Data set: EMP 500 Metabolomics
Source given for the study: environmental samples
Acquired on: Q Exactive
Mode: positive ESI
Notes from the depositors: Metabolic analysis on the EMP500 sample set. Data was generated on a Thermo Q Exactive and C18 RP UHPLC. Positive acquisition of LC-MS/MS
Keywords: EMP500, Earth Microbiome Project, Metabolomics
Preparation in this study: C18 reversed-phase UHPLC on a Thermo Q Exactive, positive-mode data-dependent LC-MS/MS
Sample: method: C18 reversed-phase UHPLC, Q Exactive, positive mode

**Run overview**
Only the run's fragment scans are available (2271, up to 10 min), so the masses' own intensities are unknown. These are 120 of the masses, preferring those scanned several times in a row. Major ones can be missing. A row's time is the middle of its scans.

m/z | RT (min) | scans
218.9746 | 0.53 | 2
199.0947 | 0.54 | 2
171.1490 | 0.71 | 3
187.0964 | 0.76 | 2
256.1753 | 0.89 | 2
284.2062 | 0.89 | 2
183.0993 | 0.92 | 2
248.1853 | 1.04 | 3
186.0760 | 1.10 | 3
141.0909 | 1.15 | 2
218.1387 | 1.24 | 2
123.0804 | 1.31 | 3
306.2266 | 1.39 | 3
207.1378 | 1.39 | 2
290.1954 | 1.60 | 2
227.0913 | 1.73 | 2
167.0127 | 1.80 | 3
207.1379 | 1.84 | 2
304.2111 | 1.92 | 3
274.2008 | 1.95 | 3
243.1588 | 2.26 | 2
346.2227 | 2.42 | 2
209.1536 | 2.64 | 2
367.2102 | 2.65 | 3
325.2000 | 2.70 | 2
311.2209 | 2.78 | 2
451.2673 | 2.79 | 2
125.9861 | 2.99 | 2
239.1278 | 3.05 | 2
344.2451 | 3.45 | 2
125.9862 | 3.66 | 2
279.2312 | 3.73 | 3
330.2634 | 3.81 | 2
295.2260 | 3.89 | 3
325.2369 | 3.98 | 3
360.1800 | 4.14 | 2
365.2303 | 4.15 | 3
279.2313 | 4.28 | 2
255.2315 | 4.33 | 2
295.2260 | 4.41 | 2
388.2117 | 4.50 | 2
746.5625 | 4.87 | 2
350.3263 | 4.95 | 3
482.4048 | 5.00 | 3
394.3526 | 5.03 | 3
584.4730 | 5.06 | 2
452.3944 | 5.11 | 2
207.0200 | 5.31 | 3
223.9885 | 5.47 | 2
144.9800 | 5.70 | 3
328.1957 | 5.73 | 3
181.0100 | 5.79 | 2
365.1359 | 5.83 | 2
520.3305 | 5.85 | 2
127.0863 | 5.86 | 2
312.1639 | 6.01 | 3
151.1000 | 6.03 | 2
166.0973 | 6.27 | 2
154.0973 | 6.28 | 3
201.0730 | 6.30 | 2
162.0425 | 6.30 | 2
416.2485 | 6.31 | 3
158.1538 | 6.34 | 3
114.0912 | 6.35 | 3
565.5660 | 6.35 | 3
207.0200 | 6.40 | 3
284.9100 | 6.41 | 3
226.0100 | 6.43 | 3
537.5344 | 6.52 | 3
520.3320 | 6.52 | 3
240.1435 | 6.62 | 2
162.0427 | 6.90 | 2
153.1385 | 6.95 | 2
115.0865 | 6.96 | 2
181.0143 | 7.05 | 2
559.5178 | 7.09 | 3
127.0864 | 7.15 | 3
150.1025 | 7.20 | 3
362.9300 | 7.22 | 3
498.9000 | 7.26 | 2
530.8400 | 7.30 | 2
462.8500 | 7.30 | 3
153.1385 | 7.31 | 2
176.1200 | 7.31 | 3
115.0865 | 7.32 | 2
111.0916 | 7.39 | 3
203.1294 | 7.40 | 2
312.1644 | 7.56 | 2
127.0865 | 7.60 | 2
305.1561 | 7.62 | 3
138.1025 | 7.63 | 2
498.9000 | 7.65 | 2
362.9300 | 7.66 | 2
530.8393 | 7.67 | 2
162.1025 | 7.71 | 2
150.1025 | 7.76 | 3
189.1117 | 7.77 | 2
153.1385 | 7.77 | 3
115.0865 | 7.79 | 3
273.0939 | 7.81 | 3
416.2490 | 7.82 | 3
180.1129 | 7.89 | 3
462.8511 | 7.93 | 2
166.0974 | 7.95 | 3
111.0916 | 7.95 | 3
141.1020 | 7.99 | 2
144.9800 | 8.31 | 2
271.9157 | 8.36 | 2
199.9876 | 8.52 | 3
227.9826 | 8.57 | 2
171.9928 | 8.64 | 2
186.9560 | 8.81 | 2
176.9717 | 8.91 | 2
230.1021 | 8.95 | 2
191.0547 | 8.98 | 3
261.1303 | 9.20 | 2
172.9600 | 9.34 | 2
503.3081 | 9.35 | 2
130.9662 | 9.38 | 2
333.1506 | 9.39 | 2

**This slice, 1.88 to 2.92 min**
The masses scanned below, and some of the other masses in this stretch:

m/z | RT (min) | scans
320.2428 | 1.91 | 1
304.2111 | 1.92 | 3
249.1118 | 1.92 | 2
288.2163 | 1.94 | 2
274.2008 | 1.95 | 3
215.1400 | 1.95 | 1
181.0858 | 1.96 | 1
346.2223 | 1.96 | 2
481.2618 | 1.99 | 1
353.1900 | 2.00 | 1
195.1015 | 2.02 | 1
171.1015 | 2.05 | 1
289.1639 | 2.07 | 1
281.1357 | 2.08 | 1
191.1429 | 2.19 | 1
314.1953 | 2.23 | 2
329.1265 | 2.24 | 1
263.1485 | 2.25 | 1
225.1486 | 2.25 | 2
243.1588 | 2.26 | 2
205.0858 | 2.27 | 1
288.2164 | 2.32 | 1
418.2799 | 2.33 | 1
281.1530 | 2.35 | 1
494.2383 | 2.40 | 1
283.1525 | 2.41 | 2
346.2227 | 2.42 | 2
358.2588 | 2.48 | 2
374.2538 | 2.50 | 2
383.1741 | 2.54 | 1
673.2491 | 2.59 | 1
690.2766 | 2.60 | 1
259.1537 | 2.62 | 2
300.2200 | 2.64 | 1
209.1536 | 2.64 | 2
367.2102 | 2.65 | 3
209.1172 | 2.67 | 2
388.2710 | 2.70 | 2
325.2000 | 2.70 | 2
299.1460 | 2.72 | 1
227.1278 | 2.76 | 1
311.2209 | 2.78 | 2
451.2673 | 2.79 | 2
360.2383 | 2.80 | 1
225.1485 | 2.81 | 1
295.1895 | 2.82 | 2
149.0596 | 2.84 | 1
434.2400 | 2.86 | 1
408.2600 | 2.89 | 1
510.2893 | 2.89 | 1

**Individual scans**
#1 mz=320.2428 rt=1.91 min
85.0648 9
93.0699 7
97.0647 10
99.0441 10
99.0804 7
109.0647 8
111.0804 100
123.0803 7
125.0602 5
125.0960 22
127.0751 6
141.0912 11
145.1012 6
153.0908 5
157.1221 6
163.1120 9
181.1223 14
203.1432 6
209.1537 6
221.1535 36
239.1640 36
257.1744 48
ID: Ion C16H34NO5+, likely [M+NH4]+ of C16H30O5; structure open. Estimated probability 0.87.
Peaks:
  85.0648 C5H9O+
  93.0699 C7H9+
  97.0647 C6H9O+
  99.0441 C5H7O2+
  99.0804 C6H11O+
  109.0647 C7H9O+
  111.0804 C7H11O+
  123.0803 C8H11O+
  125.0602 C7H9O2+
  125.0960 C8H13O+
  127.0751 C7H11O2+
  141.0912 C8H13O2+
  145.1012 C11H13+
  153.0908 C9H13O2+
  157.1221 C9H17O2+
  163.1120 C11H15O+
  203.1432 C14H19O+
  209.1537 C13H21O2+
  221.1535 C14H21O2+
  239.1640 C14H23O3+
  257.1744 C14H25O4+

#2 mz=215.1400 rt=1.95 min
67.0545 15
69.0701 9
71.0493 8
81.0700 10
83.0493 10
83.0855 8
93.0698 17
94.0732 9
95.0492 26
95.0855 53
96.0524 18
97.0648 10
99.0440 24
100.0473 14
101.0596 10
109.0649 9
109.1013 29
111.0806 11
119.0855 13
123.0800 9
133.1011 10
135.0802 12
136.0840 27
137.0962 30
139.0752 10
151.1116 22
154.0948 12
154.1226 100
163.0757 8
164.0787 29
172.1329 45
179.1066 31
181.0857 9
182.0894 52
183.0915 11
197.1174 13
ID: Ion C10H19N2O3+, likely [M+H]+ of C10H18N2O3; structure open. A better scan would help confirm this. Estimated probability 0.81.
Chance of each structure for C10H18N2O3 [M+H]+:
  Dethiobiotin, CC1NC(=O)NC1CCCCCC(=O)O (0.32)
  2-[1-[(carbamoylamino)methyl]cyclohexyl]acetic acid, NC(=O)NCC1(CC(=O)O)CCCCC1 (0.03)
  something else (0.65)
Peaks:
  67.0545 C5H7+
  69.0701 C5H9+
  71.0493 C4H7O+
  81.0700 C6H9+
  83.0493 C5H7O+
  83.0855 C6H11+
  93.0698 C7H9+
  95.0492 C6H7O+
  95.0855 C7H11+
  97.0648 C6H9O+
  99.0440 C5H7O2+
  101.0596 C5H9O2+
  109.0649 C7H9O+
  109.1013 C8H13+
  111.0806 C7H11O+
  119.0855 C9H11+
  123.0800 C8H11O+
  135.0802 C9H11O+
  137.0962 C9H13O+
  139.0752 C8H11O2+
  154.1226 C9H16NO+
  172.1329 C9H18NO2+

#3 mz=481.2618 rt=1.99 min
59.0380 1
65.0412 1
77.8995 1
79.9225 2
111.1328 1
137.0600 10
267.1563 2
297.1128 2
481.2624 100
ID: Ion C21H38N4NaO7+, likely [M+Na]+ of C21H38N4O7; structure open. This ion alone may not settle the call. Estimated probability 0.91.
Peaks:
  137.0600 C8H9O2+
  481.2624 precursor

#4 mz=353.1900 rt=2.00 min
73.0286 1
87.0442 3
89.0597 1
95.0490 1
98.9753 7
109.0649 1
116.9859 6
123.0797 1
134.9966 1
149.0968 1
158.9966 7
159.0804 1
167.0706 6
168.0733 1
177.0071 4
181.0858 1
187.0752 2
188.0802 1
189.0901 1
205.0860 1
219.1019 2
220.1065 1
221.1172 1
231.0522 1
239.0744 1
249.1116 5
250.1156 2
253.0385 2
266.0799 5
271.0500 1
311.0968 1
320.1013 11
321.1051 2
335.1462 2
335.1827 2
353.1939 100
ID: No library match. Formula: undetermined. By mass alone: 149.0968 C10H13O+, 89.0597 C4H9O2+, 87.0442 C4H7O2+, 73.0286 C3H5O2+.

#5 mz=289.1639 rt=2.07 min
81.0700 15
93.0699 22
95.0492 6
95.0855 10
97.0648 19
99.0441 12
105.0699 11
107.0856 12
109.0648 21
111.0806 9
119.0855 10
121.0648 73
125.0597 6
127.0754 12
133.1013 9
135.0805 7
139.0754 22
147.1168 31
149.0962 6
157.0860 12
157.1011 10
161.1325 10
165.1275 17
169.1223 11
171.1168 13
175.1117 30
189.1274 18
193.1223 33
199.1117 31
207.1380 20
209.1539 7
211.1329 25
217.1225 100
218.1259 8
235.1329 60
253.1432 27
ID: Ion C14H25O6+, likely [M+H]+ of C14H24O6; structure open. Estimated probability 0.99.
Chance of each structure for C14H24O6 [M+H]+:
  3,10-dihydroxy-4,9-dimethyldodec-6-enedioic acid, CC(CC=CCC(C)C(O)CC(=O)O)C(O)CC(=O)O (0.30)
  something else (0.70)
Peaks:
  81.0700 C6H9+
  93.0699 C7H9+
  95.0492 C6H7O+
  95.0855 C7H11+
  97.0648 C6H9O+
  99.0441 C5H7O2+
  105.0699 C8H9+
  107.0856 C8H11+
  109.0648 C7H9O+
  111.0806 C7H11O+
  119.0855 C9H11+
  121.0648 C8H9O+
  125.0597 C7H9O2+
  127.0754 C7H11O2+
  133.1013 C10H13+
  135.0805 C9H11O+
  139.0754 C8H11O2+
  147.1168 C11H15+
  149.0962 C10H13O+
  157.0860 C8H13O3+
  157.1011 C12H13+
  161.1325 C12H17+
  165.1275 C11H17O+
  169.1223 C10H17O2+
  171.1168 C13H15+
  175.1117 C12H15O+
  189.1274 C13H17O+
  193.1223 C12H17O2+
  199.1117 C14H15O+
  207.1380 C13H19O2+
  209.1539 C13H21O2+
  211.1329 C12H19O3+
  217.1225 C14H17O2+
  235.1329 C14H19O3+
  253.1432 C14H21O4+

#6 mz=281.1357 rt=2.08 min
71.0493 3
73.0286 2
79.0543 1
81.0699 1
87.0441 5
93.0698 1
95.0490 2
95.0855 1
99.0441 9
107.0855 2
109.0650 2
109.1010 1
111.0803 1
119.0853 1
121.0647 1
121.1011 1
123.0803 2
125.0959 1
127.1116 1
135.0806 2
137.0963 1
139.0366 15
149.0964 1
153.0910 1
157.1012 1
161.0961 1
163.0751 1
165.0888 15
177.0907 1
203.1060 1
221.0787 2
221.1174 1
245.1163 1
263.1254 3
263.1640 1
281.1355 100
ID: Ion C13H22NaO5+, likely [M+Na]+ of C13H22O5; structure open. Estimated probability 0.80.
Peaks:
  71.0493 C4H7O+
  73.0286 C3H5O2+
  79.0543 C6H7+
  81.0699 C6H9+
  87.0441 C4H7O2+
  93.0698 C7H9+
  95.0490 C6H7O+
  95.0855 C7H11+
  99.0441 C5H7O2+
  107.0855 C8H11+
  109.0650 C7H9O+
  109.1010 C8H13+
  111.0803 C7H11O+
  119.0853 C9H11+
  121.0647 C8H9O+
  121.1011 C9H13+
  123.0803 C8H11O+
  125.0959 C8H13O+
  127.1116 C8H15O+
  135.0806 C9H11O+
  137.0963 C9H13O+
  139.0366 C5H8NaO3+
  149.0964 C10H13O+
  153.0910 C9H13O2+
  157.1012 C12H13+
  161.0961 C11H13O+
  163.0751 C10H11O2+
  165.0888 C8H14NaO2+
  177.0907 C11H13O2+
  203.1060 C13H15O2+
  221.0787 C10H14NaO4+
  221.1174 C13H17O3+
  263.1254 C13H20NaO4+
  281.1355 precursor

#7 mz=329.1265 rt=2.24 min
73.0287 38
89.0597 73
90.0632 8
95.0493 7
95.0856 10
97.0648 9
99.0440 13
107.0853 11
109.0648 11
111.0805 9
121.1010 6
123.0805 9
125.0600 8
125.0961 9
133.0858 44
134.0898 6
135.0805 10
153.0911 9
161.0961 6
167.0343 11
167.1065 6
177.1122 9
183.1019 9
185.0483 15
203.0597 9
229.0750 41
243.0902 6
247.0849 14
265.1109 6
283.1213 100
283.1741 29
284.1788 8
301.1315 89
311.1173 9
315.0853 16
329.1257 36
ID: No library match. Formula candidates: C12H27O6P2+, score 0.33. Mass differences fit CO to 301.1315, CH2O2 to 283.1213. By mass alone: 125.0600 C7H9O2+, 121.1010 C9H13+, 107.0853 C8H11+, 95.0856 C7H11+, 95.0493 C6H7O+, 89.0597 C4H9O2+, 73.0287 C3H5O2+.

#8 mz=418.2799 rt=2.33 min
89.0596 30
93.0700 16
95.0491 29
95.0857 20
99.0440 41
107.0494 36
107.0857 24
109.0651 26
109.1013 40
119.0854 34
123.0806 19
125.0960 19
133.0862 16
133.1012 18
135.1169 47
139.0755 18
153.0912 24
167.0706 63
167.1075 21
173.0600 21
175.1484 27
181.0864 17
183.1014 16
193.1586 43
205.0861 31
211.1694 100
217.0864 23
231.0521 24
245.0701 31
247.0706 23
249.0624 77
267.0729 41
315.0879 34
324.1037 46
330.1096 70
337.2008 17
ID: Ion C21H40NO7+, likely [M+NH4]+ of C21H36O7; structure open. Estimated probability 0.91.
Peaks:
  89.0596 C4H9O2+
  93.0700 C7H9+
  95.0491 C6H7O+
  95.0857 C7H11+
  99.0440 C5H7O2+
  107.0494 C7H7O+
  107.0857 C8H11+
  109.0651 C7H9O+
  109.1013 C8H13+
  119.0854 C9H11+
  123.0806 C8H11O+
  125.0960 C8H13O+
  133.0862 C6H13O3+
  133.1012 C10H13+
  135.1169 C10H15+
  139.0755 C8H11O2+
  153.0912 C9H13O2+
  167.0706 C9H11O3+
  167.1075 C10H15O2+
  173.0600 C11H9O2+
  175.1484 C13H19+
  181.0864 C10H13O3+
  183.1014 C10H15O3+
  193.1586 C13H21O+
  205.0861 C12H13O3+
  211.1694 C13H23O2+
  217.0864 C13H13O3+
  337.2008 C19H29O5+

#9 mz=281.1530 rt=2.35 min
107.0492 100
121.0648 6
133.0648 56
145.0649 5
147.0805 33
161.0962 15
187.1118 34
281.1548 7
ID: Ion formula C19H21O2+; adduct and structure open. Estimated probability 0.98.
Peaks:
  107.0492 C7H7O+
  121.0648 C8H9O+
  133.0648 C9H9O+
  145.0649 C10H9O+
  147.0805 C10H11O+
  161.0962 C11H13O+
  187.1118 C13H15O+
  281.1548 precursor

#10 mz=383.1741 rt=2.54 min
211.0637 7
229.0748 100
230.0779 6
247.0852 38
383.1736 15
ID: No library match. Formula candidates: C16H33O6P2+, score 0.34.

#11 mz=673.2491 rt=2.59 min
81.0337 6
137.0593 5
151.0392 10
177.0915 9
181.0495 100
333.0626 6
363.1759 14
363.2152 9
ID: Best ion formula, uncertain: C34H41O14+. Estimated probability 0.51.
Peaks:
  81.0337 C5H5O+
  137.0593 C8H9O2+
  151.0392 C8H7O3+
  177.0915 C11H13O2+
  181.0495 C9H9O4+
  363.1759 C27H23O+
  363.2152 C21H31O5+

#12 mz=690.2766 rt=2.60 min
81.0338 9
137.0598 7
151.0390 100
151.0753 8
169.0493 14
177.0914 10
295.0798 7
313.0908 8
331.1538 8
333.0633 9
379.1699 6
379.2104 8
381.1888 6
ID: Ion C34H44NO14+, likely [M+NH4]+ of C34H40O14; structure open. Estimated probability 0.95. Class: Tannins.
Chance of each structure for C34H40O14 [M+NH4]+:
  COc1cc(C(=O)OCC2OC(OCC3c4cc(CCCO)cc(OC)c4OC3c3ccc(O)c(OC)c3)C(O)C(O)C2O)ccc1O (in silico) (0.09)
  Saccharumoside A, COc1cc(C(=O)OCC2OC(Oc3ccc(C4Oc5c(OC)cc(CCCO)cc5C4CO)cc3OC)C(O)C(O)C2O)ccc1O (0.08)
  COc1cc(OC2OC(COC(=O)c3ccc(O)c(OC)c3)C(O)C(O)C2O)cc(C2Oc3c(OC)cc(CCCO)cc3C2CO)c1 (0.07)
  something else (0.76)
Peaks:
  81.0338 C5H5O+
  137.0598 C8H9O2+
  151.0390 C8H7O3+
  151.0753 C9H11O2+
  169.0493 C8H9O4+
  177.0914 C11H13O2+
  295.0798 C14H15O7+
  313.0908 C14H17O8+
  331.1538 C19H23O5+
  379.1699 C27H23O2+
  379.2104 C21H31O6+
  381.1888 C20H29O7+

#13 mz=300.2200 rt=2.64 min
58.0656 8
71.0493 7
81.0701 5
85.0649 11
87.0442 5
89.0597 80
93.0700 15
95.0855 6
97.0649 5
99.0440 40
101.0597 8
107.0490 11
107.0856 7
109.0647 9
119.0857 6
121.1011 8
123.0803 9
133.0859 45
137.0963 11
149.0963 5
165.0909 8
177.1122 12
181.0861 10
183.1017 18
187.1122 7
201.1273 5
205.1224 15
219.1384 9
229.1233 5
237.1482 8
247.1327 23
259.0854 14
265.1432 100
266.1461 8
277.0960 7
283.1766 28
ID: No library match. Formula: undetermined. By mass alone: 121.1011 C9H13+, 107.0856 C8H11+, 95.0855 C7H11+, 93.0700 C7H9+, 89.0597 C4H9O2+, 87.0442 C4H7O2+, 71.0493 C4H7O+, 58.0656 C3H8N+.

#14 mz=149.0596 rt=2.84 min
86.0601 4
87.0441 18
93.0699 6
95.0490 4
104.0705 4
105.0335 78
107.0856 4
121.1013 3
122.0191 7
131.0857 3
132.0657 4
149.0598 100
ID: Ion C9H9O2+, likely [M+H]+ of C9H8O2; structure open. Estimated probability 0.92.
Chance of each structure for C9H8O2 [M+H]+:
  Vinyl benzoate, C=COC(=O)c1ccccc1 (0.13)
  2,4-benzodioxepine, C1=c2ccccc2=COCO1 (0.05)
  something else (0.82)
Peaks:
  93.0699 C7H9+
  95.0490 C6H7O+
  105.0335 C7H5O+
  149.0598 precursor

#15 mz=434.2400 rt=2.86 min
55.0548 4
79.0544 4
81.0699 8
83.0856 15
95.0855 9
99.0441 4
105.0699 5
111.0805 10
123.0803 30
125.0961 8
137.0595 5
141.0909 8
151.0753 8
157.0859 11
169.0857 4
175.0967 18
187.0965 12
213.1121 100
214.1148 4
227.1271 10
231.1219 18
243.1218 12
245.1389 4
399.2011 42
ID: Ion C20H36NO9+, likely [M+NH4]+ of C20H32O9; structure open. Estimated probability 0.99.
Peaks:
  55.0548 C4H7+
  79.0544 C6H7+
  81.0699 C6H9+
  83.0856 C6H11+
  95.0855 C7H11+
  99.0441 C5H7O2+
  105.0699 C8H9+
  111.0805 C7H11O+
  123.0803 C8H11O+
  125.0961 C8H13O+
  137.0595 C8H9O2+
  141.0909 C8H13O2+
  151.0753 C9H11O2+
  157.0859 C8H13O3+
  169.0857 C9H13O3+
  175.0967 C8H15O4+
  187.0965 C9H15O4+
  213.1121 C11H17O4+
  227.1271 C12H19O4+
  231.1219 C11H19O5+
  243.1218 C12H19O5+
  245.1389 C12H21O5+
  399.2011 C20H31O8+

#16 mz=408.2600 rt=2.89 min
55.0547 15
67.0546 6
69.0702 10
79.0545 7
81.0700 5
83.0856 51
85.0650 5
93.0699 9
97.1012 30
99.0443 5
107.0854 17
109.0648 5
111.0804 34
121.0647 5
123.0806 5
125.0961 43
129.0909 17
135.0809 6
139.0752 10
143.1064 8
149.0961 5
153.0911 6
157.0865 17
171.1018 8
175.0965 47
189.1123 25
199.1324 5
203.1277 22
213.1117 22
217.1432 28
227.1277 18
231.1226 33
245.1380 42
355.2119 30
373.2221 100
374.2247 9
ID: Best ion formula, uncertain: C19H38NO8+.
Peaks:
  55.0547 C4H7+
  67.0546 C5H7+
  69.0702 C5H9+
  79.0545 C6H7+
  81.0700 C6H9+
  83.0856 C6H11+
  85.0650 C5H9O+
  93.0699 C7H9+
  97.1012 C7H13+
  99.0443 C5H7O2+
  107.0854 C8H11+
  109.0648 C7H9O+
  111.0804 C7H11O+
  121.0647 C8H9O+
  123.0806 C8H11O+
  125.0961 C8H13O+
  129.0909 C7H13O2+
  135.0809 C9H11O+
  139.0752 C8H11O2+
  143.1064 C8H15O2+
  149.0961 C10H13O+
  153.0911 C9H13O2+
  157.0865 C8H13O3+
  171.1018 C9H15O3+
  175.0965 C8H15O4+
  189.1123 C9H17O4+
  199.1324 C11H19O3+
  203.1277 C10H19O4+
  213.1117 C11H17O4+
  217.1432 C11H21O4+
  231.1226 C11H19O5+
  245.1380 C12H21O5+
  355.2119 C19H31O6+
  373.2221 C19H33O7+

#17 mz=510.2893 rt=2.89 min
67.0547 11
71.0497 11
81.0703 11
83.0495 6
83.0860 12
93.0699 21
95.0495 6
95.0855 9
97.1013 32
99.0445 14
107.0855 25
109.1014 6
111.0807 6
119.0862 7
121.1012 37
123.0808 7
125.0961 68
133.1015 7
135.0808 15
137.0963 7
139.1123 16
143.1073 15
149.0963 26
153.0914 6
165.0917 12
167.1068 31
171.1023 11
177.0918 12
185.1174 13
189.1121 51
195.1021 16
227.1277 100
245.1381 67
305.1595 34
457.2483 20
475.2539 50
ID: Ion C23H44NO11+, likely [M+NH4]+ of C23H40O11; structure open. Estimated probability 1.00.
Peaks:
  67.0547 C5H7+
  71.0497 C4H7O+
  81.0703 C6H9+
  83.0495 C5H7O+
  83.0860 C6H11+
  93.0699 C7H9+
  95.0495 C6H7O+
  95.0855 C7H11+
  97.1013 C7H13+
  99.0445 C5H7O2+
  107.0855 C8H11+
  109.1014 C8H13+
  111.0807 C7H11O+
  119.0862 C9H11+
  121.1012 C9H13+
  123.0808 C8H11O+
  125.0961 C8H13O+
  133.1015 C10H13+
  135.0808 C9H11O+
  137.0963 C9H13O+
  139.1123 C9H15O+
  143.1073 C8H15O2+
  149.0963 C10H13O+
  153.0914 C9H13O2+
  165.0917 C10H13O2+
  167.1068 C10H15O2+
  171.1023 C9H15O3+
  177.0918 C11H13O2+
  185.1174 C10H17O3+
  189.1121 C9H17O4+
  195.1021 C11H15O3+
  227.1277 C12H19O4+
  245.1381 C12H21O5+
  305.1595 C14H25O7+
  475.2539 C23H39O10+

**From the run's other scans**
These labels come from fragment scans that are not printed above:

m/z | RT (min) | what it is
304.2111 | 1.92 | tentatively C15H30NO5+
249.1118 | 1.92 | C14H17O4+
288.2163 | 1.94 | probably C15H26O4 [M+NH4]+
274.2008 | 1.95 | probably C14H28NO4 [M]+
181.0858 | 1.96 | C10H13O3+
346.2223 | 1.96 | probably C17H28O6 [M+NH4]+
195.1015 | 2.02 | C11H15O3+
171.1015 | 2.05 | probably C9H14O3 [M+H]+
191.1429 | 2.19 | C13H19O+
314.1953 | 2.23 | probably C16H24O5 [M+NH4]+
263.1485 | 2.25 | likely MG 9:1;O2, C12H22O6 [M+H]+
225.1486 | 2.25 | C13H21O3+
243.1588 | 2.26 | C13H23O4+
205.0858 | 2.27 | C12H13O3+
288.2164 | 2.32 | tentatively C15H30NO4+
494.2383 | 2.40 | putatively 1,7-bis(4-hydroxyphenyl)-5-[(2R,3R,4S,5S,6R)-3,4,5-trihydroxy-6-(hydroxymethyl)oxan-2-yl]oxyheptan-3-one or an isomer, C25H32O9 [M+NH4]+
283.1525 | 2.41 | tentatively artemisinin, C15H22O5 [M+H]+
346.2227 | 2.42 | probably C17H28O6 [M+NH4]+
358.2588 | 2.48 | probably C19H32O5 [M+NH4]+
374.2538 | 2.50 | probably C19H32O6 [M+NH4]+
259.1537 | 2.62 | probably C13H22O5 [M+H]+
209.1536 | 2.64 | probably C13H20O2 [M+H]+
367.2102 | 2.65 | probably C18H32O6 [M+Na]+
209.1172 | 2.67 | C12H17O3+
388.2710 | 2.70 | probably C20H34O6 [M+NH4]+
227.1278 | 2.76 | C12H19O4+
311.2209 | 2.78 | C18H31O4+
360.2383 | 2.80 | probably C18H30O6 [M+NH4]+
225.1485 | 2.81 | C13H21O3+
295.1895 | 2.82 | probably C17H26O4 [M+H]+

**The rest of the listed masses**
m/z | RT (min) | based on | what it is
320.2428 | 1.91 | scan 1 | probably C16H30O5 [M+NH4]+
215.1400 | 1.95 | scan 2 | probably C10H18N2O3 [M+H]+
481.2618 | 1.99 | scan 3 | probably C21H38N4O7 [M+Na]+
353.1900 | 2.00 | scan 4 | unlabelled
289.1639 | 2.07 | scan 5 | probably C14H24O6 [M+H]+
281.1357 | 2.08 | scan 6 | probably C13H22O5 [M+Na]+
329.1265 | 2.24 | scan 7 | unlabelled
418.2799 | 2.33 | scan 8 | probably C21H36O7 [M+NH4]+
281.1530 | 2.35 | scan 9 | C19H21O2+
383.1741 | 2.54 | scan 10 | unlabelled
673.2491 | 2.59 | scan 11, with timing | probably [M+H]+ of the molecule that gives 690.2766 (C34H40O14)
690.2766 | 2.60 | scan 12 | probably C34H40O14 [M+NH4]+
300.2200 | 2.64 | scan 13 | unlabelled
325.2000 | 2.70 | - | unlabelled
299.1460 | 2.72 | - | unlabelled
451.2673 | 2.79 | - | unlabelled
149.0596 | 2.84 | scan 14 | probably C9H8O2 [M+H]+
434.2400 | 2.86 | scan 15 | probably C20H32O9 [M+NH4]+
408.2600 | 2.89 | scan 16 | tentatively C19H38NO8+
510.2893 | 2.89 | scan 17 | probably C23H40O11 [M+NH4]+

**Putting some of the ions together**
- At 2.60 min, 2 masses probably come from one molecule, C34H40O14: 690.2766 [M+NH4]+ and 673.2491 [M+H]+.